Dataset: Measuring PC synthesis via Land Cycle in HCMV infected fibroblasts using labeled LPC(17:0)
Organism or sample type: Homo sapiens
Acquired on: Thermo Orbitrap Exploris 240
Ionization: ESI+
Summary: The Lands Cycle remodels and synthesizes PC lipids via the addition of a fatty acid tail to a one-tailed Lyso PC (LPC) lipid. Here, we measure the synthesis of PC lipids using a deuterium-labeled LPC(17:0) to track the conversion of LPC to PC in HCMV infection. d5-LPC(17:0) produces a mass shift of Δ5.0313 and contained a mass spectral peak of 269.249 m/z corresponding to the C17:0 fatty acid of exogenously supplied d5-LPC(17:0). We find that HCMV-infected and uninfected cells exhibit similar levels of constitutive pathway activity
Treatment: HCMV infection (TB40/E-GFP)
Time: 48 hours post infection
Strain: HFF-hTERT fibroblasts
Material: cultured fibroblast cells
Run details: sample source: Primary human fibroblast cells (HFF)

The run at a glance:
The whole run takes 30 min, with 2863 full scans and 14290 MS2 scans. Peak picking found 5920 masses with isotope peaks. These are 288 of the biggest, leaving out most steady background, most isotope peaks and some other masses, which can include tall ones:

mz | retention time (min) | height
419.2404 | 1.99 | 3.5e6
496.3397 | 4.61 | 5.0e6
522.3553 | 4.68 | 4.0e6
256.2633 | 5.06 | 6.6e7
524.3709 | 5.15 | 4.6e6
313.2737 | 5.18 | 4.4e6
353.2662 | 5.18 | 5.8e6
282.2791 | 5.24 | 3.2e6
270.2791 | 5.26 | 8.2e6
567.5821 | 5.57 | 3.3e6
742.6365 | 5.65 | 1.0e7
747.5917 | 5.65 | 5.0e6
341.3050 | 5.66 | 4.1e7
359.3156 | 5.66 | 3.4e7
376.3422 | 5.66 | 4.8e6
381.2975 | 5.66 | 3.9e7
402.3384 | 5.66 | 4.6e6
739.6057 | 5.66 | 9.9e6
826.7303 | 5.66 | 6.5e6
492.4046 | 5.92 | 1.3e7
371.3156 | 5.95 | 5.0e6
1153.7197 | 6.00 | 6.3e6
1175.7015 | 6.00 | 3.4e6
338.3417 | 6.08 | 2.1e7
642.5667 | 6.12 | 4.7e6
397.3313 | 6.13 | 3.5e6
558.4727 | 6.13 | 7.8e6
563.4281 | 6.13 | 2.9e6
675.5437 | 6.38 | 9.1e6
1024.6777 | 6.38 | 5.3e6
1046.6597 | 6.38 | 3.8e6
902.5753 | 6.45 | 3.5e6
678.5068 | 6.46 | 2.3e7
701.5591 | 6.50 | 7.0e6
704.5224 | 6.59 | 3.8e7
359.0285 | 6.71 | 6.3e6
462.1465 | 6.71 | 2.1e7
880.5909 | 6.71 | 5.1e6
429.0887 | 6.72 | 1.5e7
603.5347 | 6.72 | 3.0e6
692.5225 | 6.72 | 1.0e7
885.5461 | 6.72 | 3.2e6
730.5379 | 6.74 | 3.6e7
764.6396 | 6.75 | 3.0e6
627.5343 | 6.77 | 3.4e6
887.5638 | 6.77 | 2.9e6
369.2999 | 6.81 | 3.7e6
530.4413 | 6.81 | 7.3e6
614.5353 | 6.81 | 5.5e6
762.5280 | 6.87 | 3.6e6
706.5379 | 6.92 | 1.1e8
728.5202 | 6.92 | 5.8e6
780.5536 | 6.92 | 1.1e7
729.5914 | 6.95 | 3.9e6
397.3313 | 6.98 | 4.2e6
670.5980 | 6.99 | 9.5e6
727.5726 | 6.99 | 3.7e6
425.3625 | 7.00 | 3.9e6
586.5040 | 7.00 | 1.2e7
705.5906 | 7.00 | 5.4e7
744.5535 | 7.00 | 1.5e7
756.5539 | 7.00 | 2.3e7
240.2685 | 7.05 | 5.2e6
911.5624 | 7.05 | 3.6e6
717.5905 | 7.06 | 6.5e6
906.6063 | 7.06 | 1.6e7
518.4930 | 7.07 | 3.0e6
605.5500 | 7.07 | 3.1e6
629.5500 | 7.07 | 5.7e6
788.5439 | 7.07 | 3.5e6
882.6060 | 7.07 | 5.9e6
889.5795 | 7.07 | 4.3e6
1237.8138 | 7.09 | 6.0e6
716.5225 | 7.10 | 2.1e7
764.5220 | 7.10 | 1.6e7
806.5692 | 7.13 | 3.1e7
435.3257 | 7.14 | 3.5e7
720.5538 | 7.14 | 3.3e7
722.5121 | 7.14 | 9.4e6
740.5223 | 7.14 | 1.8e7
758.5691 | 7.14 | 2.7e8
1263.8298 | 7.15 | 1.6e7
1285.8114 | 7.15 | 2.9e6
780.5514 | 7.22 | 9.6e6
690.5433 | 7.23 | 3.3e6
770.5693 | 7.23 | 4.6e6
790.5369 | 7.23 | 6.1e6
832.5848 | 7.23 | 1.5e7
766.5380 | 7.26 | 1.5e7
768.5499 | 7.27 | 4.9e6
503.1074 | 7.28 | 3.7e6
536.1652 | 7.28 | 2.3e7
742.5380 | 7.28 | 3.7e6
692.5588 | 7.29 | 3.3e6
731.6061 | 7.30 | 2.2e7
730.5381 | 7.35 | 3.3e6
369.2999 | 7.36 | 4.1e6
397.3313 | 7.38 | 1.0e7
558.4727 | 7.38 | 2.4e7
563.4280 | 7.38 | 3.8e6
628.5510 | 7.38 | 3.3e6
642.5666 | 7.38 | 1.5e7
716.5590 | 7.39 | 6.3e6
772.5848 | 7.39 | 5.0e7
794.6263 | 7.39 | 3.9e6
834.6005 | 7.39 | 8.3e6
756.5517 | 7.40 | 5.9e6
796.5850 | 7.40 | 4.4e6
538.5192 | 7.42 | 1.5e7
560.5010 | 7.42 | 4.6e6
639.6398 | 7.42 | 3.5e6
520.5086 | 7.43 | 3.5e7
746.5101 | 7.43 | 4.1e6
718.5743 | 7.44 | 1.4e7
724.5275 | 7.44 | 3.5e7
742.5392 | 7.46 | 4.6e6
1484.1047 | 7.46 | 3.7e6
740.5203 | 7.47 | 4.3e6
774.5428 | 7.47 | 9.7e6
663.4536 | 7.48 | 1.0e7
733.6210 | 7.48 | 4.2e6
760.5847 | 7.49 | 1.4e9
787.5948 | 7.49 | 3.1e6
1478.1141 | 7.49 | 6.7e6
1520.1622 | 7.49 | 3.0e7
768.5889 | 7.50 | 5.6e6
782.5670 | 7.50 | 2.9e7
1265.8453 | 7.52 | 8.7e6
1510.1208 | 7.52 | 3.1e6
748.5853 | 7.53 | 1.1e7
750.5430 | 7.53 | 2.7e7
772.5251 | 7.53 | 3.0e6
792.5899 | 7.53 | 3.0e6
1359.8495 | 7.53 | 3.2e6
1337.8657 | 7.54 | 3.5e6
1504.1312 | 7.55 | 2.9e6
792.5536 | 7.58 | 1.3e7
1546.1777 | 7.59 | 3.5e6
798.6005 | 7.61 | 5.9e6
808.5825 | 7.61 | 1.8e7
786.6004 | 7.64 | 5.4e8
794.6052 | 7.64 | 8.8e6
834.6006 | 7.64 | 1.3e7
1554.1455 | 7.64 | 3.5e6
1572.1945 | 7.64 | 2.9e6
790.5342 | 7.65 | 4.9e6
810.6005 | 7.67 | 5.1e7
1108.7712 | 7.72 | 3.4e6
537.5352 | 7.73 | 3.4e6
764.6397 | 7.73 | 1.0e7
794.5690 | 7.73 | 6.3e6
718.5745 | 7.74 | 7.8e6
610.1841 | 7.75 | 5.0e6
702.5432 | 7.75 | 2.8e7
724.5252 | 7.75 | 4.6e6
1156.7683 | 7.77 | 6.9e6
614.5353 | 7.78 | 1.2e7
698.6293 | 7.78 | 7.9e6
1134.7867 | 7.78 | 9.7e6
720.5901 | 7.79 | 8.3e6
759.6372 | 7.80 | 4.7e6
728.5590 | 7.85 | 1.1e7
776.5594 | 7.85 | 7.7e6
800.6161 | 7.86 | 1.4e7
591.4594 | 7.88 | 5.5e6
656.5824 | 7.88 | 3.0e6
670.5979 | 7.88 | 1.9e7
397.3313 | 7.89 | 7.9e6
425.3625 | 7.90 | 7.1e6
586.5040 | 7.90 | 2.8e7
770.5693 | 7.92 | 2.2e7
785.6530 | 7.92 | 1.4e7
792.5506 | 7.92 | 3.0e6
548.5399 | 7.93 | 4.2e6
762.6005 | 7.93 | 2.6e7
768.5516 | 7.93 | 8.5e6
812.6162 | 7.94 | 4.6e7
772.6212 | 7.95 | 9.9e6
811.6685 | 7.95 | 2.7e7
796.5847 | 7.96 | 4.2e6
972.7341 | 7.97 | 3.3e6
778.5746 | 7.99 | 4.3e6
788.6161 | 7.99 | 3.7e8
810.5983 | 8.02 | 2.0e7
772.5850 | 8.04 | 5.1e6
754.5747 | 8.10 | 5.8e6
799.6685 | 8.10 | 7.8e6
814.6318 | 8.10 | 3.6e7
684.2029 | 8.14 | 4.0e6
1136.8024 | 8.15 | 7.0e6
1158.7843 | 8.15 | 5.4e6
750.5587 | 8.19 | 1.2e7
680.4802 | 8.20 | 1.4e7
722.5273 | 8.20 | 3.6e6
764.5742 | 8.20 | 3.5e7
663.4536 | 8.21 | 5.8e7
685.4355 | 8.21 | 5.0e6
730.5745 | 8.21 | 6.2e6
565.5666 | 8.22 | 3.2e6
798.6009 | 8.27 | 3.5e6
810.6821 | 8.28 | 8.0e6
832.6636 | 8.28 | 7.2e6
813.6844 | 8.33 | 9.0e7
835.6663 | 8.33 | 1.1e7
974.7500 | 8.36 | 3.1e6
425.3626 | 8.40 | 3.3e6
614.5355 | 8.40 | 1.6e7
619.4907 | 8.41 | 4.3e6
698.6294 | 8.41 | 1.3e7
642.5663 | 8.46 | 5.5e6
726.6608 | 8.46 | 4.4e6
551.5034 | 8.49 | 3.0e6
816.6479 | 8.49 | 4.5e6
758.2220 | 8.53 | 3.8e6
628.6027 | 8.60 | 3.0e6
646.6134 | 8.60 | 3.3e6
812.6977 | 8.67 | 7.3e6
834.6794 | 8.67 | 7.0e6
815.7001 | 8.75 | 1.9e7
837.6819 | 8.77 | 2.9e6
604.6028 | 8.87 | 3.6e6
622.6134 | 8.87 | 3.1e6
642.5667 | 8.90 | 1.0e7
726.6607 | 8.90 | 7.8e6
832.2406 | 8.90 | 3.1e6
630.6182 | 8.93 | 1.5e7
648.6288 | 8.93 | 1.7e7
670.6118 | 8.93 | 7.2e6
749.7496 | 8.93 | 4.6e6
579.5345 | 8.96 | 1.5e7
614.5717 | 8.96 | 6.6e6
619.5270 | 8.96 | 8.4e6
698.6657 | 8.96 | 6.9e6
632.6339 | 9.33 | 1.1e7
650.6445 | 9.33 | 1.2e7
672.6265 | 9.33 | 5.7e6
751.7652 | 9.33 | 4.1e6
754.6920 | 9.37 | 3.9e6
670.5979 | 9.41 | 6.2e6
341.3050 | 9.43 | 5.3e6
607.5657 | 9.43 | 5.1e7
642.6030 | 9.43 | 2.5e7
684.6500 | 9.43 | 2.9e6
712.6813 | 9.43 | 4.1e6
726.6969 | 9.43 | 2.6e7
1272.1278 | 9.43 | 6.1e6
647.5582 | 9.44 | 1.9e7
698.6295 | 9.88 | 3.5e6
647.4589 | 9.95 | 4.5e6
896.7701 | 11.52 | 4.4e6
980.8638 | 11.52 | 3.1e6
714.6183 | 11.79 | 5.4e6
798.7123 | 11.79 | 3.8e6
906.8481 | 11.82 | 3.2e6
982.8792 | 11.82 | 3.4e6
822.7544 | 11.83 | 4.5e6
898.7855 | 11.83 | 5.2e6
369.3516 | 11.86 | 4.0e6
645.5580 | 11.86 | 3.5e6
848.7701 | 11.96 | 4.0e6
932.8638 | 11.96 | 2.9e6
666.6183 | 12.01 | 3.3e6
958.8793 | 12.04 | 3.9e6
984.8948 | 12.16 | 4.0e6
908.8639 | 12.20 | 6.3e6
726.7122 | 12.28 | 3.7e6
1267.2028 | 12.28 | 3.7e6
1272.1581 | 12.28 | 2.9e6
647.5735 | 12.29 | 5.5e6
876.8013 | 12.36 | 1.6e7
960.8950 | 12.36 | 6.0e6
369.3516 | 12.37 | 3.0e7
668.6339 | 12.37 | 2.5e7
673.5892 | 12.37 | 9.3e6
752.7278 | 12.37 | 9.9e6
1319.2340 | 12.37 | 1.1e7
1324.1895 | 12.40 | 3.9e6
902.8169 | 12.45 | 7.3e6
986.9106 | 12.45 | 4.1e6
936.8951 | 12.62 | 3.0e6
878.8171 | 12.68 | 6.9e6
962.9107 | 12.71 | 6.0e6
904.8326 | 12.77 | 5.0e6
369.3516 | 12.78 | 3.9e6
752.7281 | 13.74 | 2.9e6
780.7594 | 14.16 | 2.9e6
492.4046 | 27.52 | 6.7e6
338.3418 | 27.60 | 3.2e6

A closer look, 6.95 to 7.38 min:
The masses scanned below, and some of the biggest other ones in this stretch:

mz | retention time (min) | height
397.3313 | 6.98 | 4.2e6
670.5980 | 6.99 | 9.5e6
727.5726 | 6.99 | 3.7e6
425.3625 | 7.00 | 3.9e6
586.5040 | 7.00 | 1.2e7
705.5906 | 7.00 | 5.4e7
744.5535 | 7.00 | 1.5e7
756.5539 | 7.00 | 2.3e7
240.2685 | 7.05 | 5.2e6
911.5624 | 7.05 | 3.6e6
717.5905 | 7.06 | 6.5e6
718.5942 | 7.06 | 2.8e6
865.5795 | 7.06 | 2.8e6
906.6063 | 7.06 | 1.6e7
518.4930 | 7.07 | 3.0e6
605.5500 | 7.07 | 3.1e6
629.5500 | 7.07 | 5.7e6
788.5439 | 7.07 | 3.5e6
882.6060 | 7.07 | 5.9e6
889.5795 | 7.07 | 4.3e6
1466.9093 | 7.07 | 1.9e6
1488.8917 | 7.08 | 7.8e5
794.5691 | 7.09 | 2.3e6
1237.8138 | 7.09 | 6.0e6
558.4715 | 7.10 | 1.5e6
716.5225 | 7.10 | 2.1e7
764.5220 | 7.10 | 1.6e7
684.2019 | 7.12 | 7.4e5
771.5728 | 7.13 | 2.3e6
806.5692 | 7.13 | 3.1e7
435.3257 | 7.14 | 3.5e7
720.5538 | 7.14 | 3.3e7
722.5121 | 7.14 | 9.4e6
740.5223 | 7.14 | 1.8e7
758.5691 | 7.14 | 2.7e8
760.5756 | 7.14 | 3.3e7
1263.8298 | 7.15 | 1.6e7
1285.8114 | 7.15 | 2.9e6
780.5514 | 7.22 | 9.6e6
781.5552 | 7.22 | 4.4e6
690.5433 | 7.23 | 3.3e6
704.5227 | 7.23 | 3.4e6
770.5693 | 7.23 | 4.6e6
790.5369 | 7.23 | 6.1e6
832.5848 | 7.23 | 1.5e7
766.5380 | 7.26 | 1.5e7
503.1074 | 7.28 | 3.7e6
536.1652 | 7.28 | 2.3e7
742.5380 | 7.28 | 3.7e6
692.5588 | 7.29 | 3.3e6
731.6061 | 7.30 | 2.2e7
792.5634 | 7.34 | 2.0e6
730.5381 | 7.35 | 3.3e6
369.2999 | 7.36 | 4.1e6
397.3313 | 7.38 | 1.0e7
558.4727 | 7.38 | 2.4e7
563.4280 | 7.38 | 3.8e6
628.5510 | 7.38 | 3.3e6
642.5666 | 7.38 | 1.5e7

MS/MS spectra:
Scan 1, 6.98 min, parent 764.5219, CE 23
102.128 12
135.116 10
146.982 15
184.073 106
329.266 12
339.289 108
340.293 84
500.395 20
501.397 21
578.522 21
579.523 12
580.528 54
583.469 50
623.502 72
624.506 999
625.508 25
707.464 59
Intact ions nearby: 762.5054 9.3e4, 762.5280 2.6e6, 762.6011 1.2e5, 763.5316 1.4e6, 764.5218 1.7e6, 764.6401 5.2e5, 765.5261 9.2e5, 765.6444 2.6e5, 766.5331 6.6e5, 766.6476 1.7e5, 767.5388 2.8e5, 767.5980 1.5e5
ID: Ion formula C43H75NO8P+; adduct and structure open.

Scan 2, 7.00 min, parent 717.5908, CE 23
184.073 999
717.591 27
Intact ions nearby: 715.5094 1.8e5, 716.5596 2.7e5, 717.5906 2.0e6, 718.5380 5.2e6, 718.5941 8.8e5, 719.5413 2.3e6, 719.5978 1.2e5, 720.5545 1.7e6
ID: Likely formula C40H81N2O6P ([M+H]+, ion C40H82N2O6P+). Confidence 0.92. Class: Sphingolipids. This scan alone may not settle the call.
Peak assignments: 184.073 C5H15NO4P+ | 717.591 C40H82N2O6P+ (precursor)

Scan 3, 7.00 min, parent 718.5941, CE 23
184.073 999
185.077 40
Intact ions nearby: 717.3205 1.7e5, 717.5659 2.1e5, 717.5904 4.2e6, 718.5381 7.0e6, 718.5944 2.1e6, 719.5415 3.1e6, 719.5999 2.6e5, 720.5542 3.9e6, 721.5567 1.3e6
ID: Lipid SM 35:1;O2 (C40H81N2O6P, [M+H]+); chains and positions are not fixed. The selected precursor is its M+1 isotope peak. Confidence 0.92. The spectrum may be mixed.

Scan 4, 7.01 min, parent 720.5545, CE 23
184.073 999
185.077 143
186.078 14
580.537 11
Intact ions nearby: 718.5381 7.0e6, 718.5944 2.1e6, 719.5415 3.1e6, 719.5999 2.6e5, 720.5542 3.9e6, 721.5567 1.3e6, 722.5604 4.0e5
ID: Lipid PC 31:0 (C39H78NO8P, [M+H]+); chains and positions are not fixed. Confidence 0.95.
Peak assignments: 184.073 C5H15NO4P+

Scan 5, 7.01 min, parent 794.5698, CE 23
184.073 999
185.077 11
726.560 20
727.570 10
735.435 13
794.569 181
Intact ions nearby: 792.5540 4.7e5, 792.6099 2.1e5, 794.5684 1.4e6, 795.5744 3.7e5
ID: Ion formula probably C45H81NO8P+. Confidence 0.84. Class: Glycerophospholipids.
Peak assignments: 184.073 C5H15NO4P+ | 794.569 C45H81NO8P+ (precursor)

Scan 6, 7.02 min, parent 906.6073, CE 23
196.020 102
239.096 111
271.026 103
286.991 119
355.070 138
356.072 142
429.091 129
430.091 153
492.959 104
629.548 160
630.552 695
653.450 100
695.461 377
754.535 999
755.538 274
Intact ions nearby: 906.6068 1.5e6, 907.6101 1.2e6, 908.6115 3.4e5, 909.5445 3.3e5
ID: Ion formula C47H89NO13P+; adduct and structure open. Another ion of the same compound would help confirm this.

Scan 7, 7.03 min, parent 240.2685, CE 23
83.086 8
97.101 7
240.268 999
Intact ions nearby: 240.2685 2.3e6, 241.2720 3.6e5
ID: Ion formula C16H34N+; adduct and structure open. Confidence 1.00.
Peak assignments: 83.086 C6H11+ | 97.101 C7H13+ | 240.268 C16H34N+ (precursor)

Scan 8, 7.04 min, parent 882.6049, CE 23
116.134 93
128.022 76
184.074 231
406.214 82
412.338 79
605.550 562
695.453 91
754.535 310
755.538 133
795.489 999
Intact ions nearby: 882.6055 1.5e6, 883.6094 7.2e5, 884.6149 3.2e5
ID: Ion formula probably C45H89NO13P+.

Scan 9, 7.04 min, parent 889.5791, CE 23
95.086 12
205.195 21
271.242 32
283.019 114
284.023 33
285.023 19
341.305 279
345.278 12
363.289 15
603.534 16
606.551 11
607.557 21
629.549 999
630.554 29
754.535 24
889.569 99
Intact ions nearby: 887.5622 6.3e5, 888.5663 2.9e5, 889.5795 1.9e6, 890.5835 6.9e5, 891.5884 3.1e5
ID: Appears at about the same time as scan 6, and together they fit one molecule, C47H85O13P, as [M+NH4]+ there and [M+H]+ here. A weak lead: PI 38:3, C47H85O13P, [M+H]+. Confidence 0.64.
Peak assignments: 341.305 C21H41O3+ | 629.549 C41H73O4+

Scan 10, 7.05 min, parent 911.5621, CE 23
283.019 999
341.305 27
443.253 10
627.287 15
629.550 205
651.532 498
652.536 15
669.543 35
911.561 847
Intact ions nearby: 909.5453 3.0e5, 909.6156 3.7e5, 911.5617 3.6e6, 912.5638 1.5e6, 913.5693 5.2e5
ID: Comes out with scan 9, and the two masses fit one molecule, C47H85O13P, as [M+H]+ there and [M+Na]+ here. Lipid PI 38:3 (C47H85O13P, [M+Na]+); chains and positions are not fixed. Confidence 0.96.
Peak assignments: 283.019 C6H13NaO9P+ | 629.550 C41H73O4+ | 911.561 C47H85NaO13P+ (precursor)

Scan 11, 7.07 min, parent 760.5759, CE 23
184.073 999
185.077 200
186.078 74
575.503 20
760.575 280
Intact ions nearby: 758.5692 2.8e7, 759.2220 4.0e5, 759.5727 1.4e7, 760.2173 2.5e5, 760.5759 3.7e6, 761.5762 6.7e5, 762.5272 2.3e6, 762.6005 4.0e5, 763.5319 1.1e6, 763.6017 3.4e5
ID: Lipid PC 34:2 (C42H80NO8P, [M+H]+); chains and positions are not fixed. The selected precursor is its M+2 isotope peak. Confidence 0.91.

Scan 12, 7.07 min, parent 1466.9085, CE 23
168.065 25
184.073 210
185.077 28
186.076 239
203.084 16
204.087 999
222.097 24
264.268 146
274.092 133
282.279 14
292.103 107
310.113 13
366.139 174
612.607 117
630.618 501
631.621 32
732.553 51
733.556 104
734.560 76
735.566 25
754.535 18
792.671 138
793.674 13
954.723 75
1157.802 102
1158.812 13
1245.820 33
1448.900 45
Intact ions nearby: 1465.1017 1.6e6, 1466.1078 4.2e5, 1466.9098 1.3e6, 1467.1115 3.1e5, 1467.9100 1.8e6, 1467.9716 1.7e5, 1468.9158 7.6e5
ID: Likely formula C73H131N3O26 ([M+H]+, ion C73H132N3O26+). Confidence 0.96. Class: Sphingolipids.
Peak assignments: 186.076 C8H12NO4+ | 204.087 C8H14NO5+ | 264.268 C18H34N+ | 274.092 C11H16NO7+ | 292.103 C11H18NO8+ | 366.139 C14H24NO10+ | 954.723 C54H100NO12+ | 1157.802 C62H113N2O17+ | 1448.900 C73H130N3O25+ (loss of H2O)

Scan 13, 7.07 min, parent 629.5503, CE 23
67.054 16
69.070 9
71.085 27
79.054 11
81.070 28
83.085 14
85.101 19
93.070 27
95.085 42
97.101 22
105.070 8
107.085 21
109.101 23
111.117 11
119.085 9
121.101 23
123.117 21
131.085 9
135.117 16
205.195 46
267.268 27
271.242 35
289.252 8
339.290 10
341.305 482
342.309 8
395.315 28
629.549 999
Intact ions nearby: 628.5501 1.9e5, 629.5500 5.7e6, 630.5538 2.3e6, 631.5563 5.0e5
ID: Appears at about the same time as scan 10, whose fragments include this mass, so it may be a piece formed before the scan. Going by this scan only: Ion formula probably C41H73O4+. Confidence 0.74.
Peak assignments: 71.085 C5H11+ | 81.070 C6H9+ | 93.070 C7H9+ | 95.085 C7H11+ | 97.101 C7H13+ | 107.085 C8H11+ | 109.101 C8H13+ | 121.101 C9H13+ | 123.117 C9H15+ | 205.195 C15H25+ | 267.268 C18H35O+ | 271.242 C20H31+ | 341.305 C21H41O3+ | 395.315 C24H43O4+ | 629.549 C41H73O4+ (precursor)

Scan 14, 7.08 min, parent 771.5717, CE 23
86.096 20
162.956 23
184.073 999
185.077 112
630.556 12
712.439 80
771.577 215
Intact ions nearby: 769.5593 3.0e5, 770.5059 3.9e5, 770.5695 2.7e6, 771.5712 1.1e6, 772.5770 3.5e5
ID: Ion formula probably C43H81NO8P+.

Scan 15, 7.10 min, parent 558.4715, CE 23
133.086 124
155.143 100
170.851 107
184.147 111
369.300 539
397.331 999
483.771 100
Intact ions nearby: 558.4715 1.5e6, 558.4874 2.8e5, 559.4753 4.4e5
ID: Ion formula probably C32H64NO6+.
Peak assignments: 155.143 C10H19O+ | 369.300 C22H41O4+ | 397.331 C24H45O4+

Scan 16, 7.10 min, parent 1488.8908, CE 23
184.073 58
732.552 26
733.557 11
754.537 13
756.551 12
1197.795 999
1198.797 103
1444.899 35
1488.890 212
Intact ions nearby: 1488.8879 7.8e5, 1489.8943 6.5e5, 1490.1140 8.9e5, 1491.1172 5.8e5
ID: Appears at about the same time as scan 12, and the two masses fit one molecule, C73H131N3O26, as [M+H]+ there and [M+Na]+ here. Tentatively CCCCCCCCC=CCCCCCCCCCCCCCC(=O)NC(COC1OC(CO)C(OC2OC(CO)C(OC3OC(COC4(C(=O)O)CC(O)C(NC(C)=O)C(C(O)C(O)CO)O4)C(O)C(O)C3NC(C)=O)C(O)C2O)C(O)C1O)C(O)C=CCCCCCCCCCCCCC or a related isomer (C73H131N3O26, [M+Na]+). Confidence 0.52. Class: Sphingolipids. Another ion of the same compound would help confirm this.

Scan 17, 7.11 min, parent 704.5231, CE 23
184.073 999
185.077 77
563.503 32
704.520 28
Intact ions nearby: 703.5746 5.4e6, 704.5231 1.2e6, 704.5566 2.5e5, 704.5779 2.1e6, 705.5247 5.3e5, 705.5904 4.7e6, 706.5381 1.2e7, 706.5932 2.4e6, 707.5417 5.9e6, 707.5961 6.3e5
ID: Probably PC 30:1, C38H74NO8P, as [M+H]+. Confidence 0.86. The spectrum may be mixed.
Peak assignments: 184.073 C5H15NO4P+ | 704.520 C38H75NO8P+ (precursor)

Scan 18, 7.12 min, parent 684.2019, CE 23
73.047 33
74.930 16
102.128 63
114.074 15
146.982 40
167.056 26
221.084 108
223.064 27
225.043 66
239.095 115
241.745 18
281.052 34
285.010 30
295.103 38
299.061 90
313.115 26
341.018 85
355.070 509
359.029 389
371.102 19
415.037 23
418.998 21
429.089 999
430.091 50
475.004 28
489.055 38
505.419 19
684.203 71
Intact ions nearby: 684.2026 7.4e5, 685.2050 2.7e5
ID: Reads as siloxane background ion. Confidence 0.95.

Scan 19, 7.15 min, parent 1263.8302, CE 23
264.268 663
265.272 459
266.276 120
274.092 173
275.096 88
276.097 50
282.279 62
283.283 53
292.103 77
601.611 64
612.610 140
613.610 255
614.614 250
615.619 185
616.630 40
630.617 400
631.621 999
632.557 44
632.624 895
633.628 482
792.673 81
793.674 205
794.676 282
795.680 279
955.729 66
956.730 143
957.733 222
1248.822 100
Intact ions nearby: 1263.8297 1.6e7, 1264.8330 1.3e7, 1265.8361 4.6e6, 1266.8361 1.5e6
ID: Ion formula C65H119N2O21+; adduct and structure open. Some main peaks are unassigned, so the spectrum may be mixed.

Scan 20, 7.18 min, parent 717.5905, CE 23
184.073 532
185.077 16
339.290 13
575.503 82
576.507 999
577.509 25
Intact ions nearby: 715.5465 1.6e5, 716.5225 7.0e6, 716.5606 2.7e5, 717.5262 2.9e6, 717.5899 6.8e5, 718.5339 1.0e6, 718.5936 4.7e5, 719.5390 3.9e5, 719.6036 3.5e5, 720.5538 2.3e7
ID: Ion formula C40H82N2O6P+; adduct and structure open. The spectrum may be mixed.

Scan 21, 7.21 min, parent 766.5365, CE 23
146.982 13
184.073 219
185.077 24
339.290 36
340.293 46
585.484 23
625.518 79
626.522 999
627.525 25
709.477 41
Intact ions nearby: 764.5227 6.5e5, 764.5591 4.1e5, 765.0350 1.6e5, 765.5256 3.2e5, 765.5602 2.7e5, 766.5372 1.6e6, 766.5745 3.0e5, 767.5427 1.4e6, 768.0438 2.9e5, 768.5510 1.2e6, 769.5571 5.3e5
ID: Ion formula probably C41H78NNaO8P+. Another ion of the same compound would help confirm this.

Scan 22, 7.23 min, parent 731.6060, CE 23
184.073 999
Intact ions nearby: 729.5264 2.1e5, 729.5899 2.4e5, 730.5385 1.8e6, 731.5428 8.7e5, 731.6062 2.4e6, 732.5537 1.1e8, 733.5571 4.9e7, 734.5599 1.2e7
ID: Ion formula C41H84N2O6P+; adduct and structure open. Confidence 0.98. Class: Sphingolipids. This scan alone may not settle the call.
Peak assignments: 184.073 C5H15NO4P+

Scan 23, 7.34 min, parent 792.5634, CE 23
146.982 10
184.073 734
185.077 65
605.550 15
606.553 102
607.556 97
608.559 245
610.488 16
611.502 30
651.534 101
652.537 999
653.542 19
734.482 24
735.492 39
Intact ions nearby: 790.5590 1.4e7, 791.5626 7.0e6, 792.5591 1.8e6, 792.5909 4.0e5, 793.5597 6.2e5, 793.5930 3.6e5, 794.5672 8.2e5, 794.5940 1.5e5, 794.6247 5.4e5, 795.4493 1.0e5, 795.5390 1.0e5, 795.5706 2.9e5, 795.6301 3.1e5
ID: Ion formula probably C42H81NO10P+. The selected precursor is its M+2 isotope peak.

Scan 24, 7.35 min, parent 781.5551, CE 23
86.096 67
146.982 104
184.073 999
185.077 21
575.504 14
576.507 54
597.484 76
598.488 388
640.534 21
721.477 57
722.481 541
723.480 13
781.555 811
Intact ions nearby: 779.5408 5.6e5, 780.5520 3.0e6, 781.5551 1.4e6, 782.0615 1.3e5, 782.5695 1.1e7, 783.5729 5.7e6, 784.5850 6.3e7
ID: Ion formula probably C44H79NO8P+. The selected precursor is its M+1 isotope peak. Confidence 0.75.

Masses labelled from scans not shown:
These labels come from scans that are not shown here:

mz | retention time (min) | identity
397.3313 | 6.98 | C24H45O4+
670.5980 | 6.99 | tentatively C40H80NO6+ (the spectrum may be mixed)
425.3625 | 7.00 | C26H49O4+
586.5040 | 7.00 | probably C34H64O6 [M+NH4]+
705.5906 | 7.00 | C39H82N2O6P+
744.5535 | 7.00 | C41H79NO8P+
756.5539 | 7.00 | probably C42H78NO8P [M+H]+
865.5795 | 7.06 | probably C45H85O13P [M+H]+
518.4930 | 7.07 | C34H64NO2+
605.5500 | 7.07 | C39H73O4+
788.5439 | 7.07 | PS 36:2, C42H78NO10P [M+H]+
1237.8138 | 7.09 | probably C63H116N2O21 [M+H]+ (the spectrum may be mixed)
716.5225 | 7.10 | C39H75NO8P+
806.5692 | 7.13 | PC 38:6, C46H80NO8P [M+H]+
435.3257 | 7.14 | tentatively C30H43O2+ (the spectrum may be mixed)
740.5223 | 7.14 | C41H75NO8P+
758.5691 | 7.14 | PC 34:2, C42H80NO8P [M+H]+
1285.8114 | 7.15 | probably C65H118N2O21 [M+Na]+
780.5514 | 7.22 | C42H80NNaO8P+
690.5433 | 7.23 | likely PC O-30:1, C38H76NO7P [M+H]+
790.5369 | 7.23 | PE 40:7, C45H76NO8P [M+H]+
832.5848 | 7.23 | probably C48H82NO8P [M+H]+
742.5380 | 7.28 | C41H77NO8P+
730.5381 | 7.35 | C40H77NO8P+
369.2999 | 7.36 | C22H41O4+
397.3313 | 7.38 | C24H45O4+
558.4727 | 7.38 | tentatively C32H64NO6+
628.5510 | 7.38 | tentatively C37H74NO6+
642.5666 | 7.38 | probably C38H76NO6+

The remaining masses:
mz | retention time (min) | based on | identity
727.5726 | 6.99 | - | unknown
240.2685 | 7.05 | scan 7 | C16H34N+
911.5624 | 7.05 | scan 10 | PI 38:3, C47H85O13P [M+Na]+
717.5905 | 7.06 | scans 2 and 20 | probably C40H81N2O6P [M+H]+
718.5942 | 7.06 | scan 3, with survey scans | probably an isotope peak of 717.5905
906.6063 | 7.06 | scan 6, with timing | probably [M+NH4]+ of the molecule that gives 911.5624 (PI 38:3)
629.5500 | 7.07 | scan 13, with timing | C41H73O4+, probably an in-source fragment of the molecule that gives 911.5624 (PI 38:3)
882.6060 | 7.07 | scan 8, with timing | probably [M+NH4]+ of the molecule that gives 865.5795 (C45H85O13P)
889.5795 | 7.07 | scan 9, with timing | probably [M+H]+ of the molecule that gives 911.5624 (PI 38:3)
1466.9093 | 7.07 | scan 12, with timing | probably [M+H]+ of the molecule that gives 1488.8917 (C73H131N3O26)
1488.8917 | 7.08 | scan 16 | tentatively CCCCCCCCC=CCCCCCCCCCCCCCC(=O)NC(COC1OC(CO)C(OC2OC(CO)C(OC3OC(COC4(C(=O)O)CC(O)C(NC(C)=O)C(C(O)C(O)CO)O4)C(O)C(O)C3NC(C)=O)C(O)C2O)C(O)C1O)C(O)C=CCCCCCCCCCCCCC or an isomer, C73H131N3O26 [M+Na]+
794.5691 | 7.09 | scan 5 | tentatively C45H81NO8P+
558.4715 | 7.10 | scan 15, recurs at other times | tentatively C32H64NO6+ (perhaps background, or a peak's tail)
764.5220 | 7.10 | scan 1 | probably C43H75NO8P+
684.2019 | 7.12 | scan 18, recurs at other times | probably a siloxane background ion (perhaps background, or a peak's tail)
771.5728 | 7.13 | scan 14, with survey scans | probably an isotope peak of 770.5693
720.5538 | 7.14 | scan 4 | PC 31:0, C39H78NO8P [M+H]+
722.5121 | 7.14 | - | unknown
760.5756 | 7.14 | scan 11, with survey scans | probably an isotope peak of 758.5691
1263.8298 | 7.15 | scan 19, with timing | probably [M+H]+ of the molecule that gives 1285.8114 (C65H118N2O21)
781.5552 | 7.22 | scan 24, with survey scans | probably an isotope peak of 780.5514
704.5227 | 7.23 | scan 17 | likely PC 30:1, C38H74NO8P [M+H]+ (the spectrum may be mixed)
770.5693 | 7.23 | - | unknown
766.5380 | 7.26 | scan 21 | tentatively C41H78NNaO8P+
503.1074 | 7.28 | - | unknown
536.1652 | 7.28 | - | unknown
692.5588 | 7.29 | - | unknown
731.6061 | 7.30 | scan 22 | probably C41H84N2O6P+
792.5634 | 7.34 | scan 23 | perhaps an isotope peak of C42H81NO10P+
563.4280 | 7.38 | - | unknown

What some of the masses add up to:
- At 7.05 min, 4 masses probably come from one molecule, PI 38:3 (C47H85O13P): 911.5624 [M+Na]+, 889.5795 [M+H]+, 906.6063 [M+NH4]+ and 629.5500 fragment.
- At 7.06 min, 2 masses probably come from one molecule, C45H85O13P: 865.5795 [M+H]+ and 882.6060 [M+NH4]+.
- At 7.08 min, 2 masses probably come from one molecule, tentatively CCCCCCCCC=CCCCCCCCCCCCCCC(=O)NC(COC1OC(CO)C(OC2OC(CO)C(OC3OC(COC4(C(=O)O)CC(O)C(NC(C)=O)C(C(O)C(O)CO)O4)C(O)C(O)C3NC(C)=O)C(O)C2O)C(O)C1O)C(O)C=CCCCCCCCCCCCCC or an isomer (C73H131N3O26): 1488.8917 [M+Na]+ and 1466.9093 [M+H]+.
- At 7.15 min, 2 masses probably come from one molecule, C65H118N2O21: 1285.8114 [M+Na]+ and 1263.8298 [M+H]+.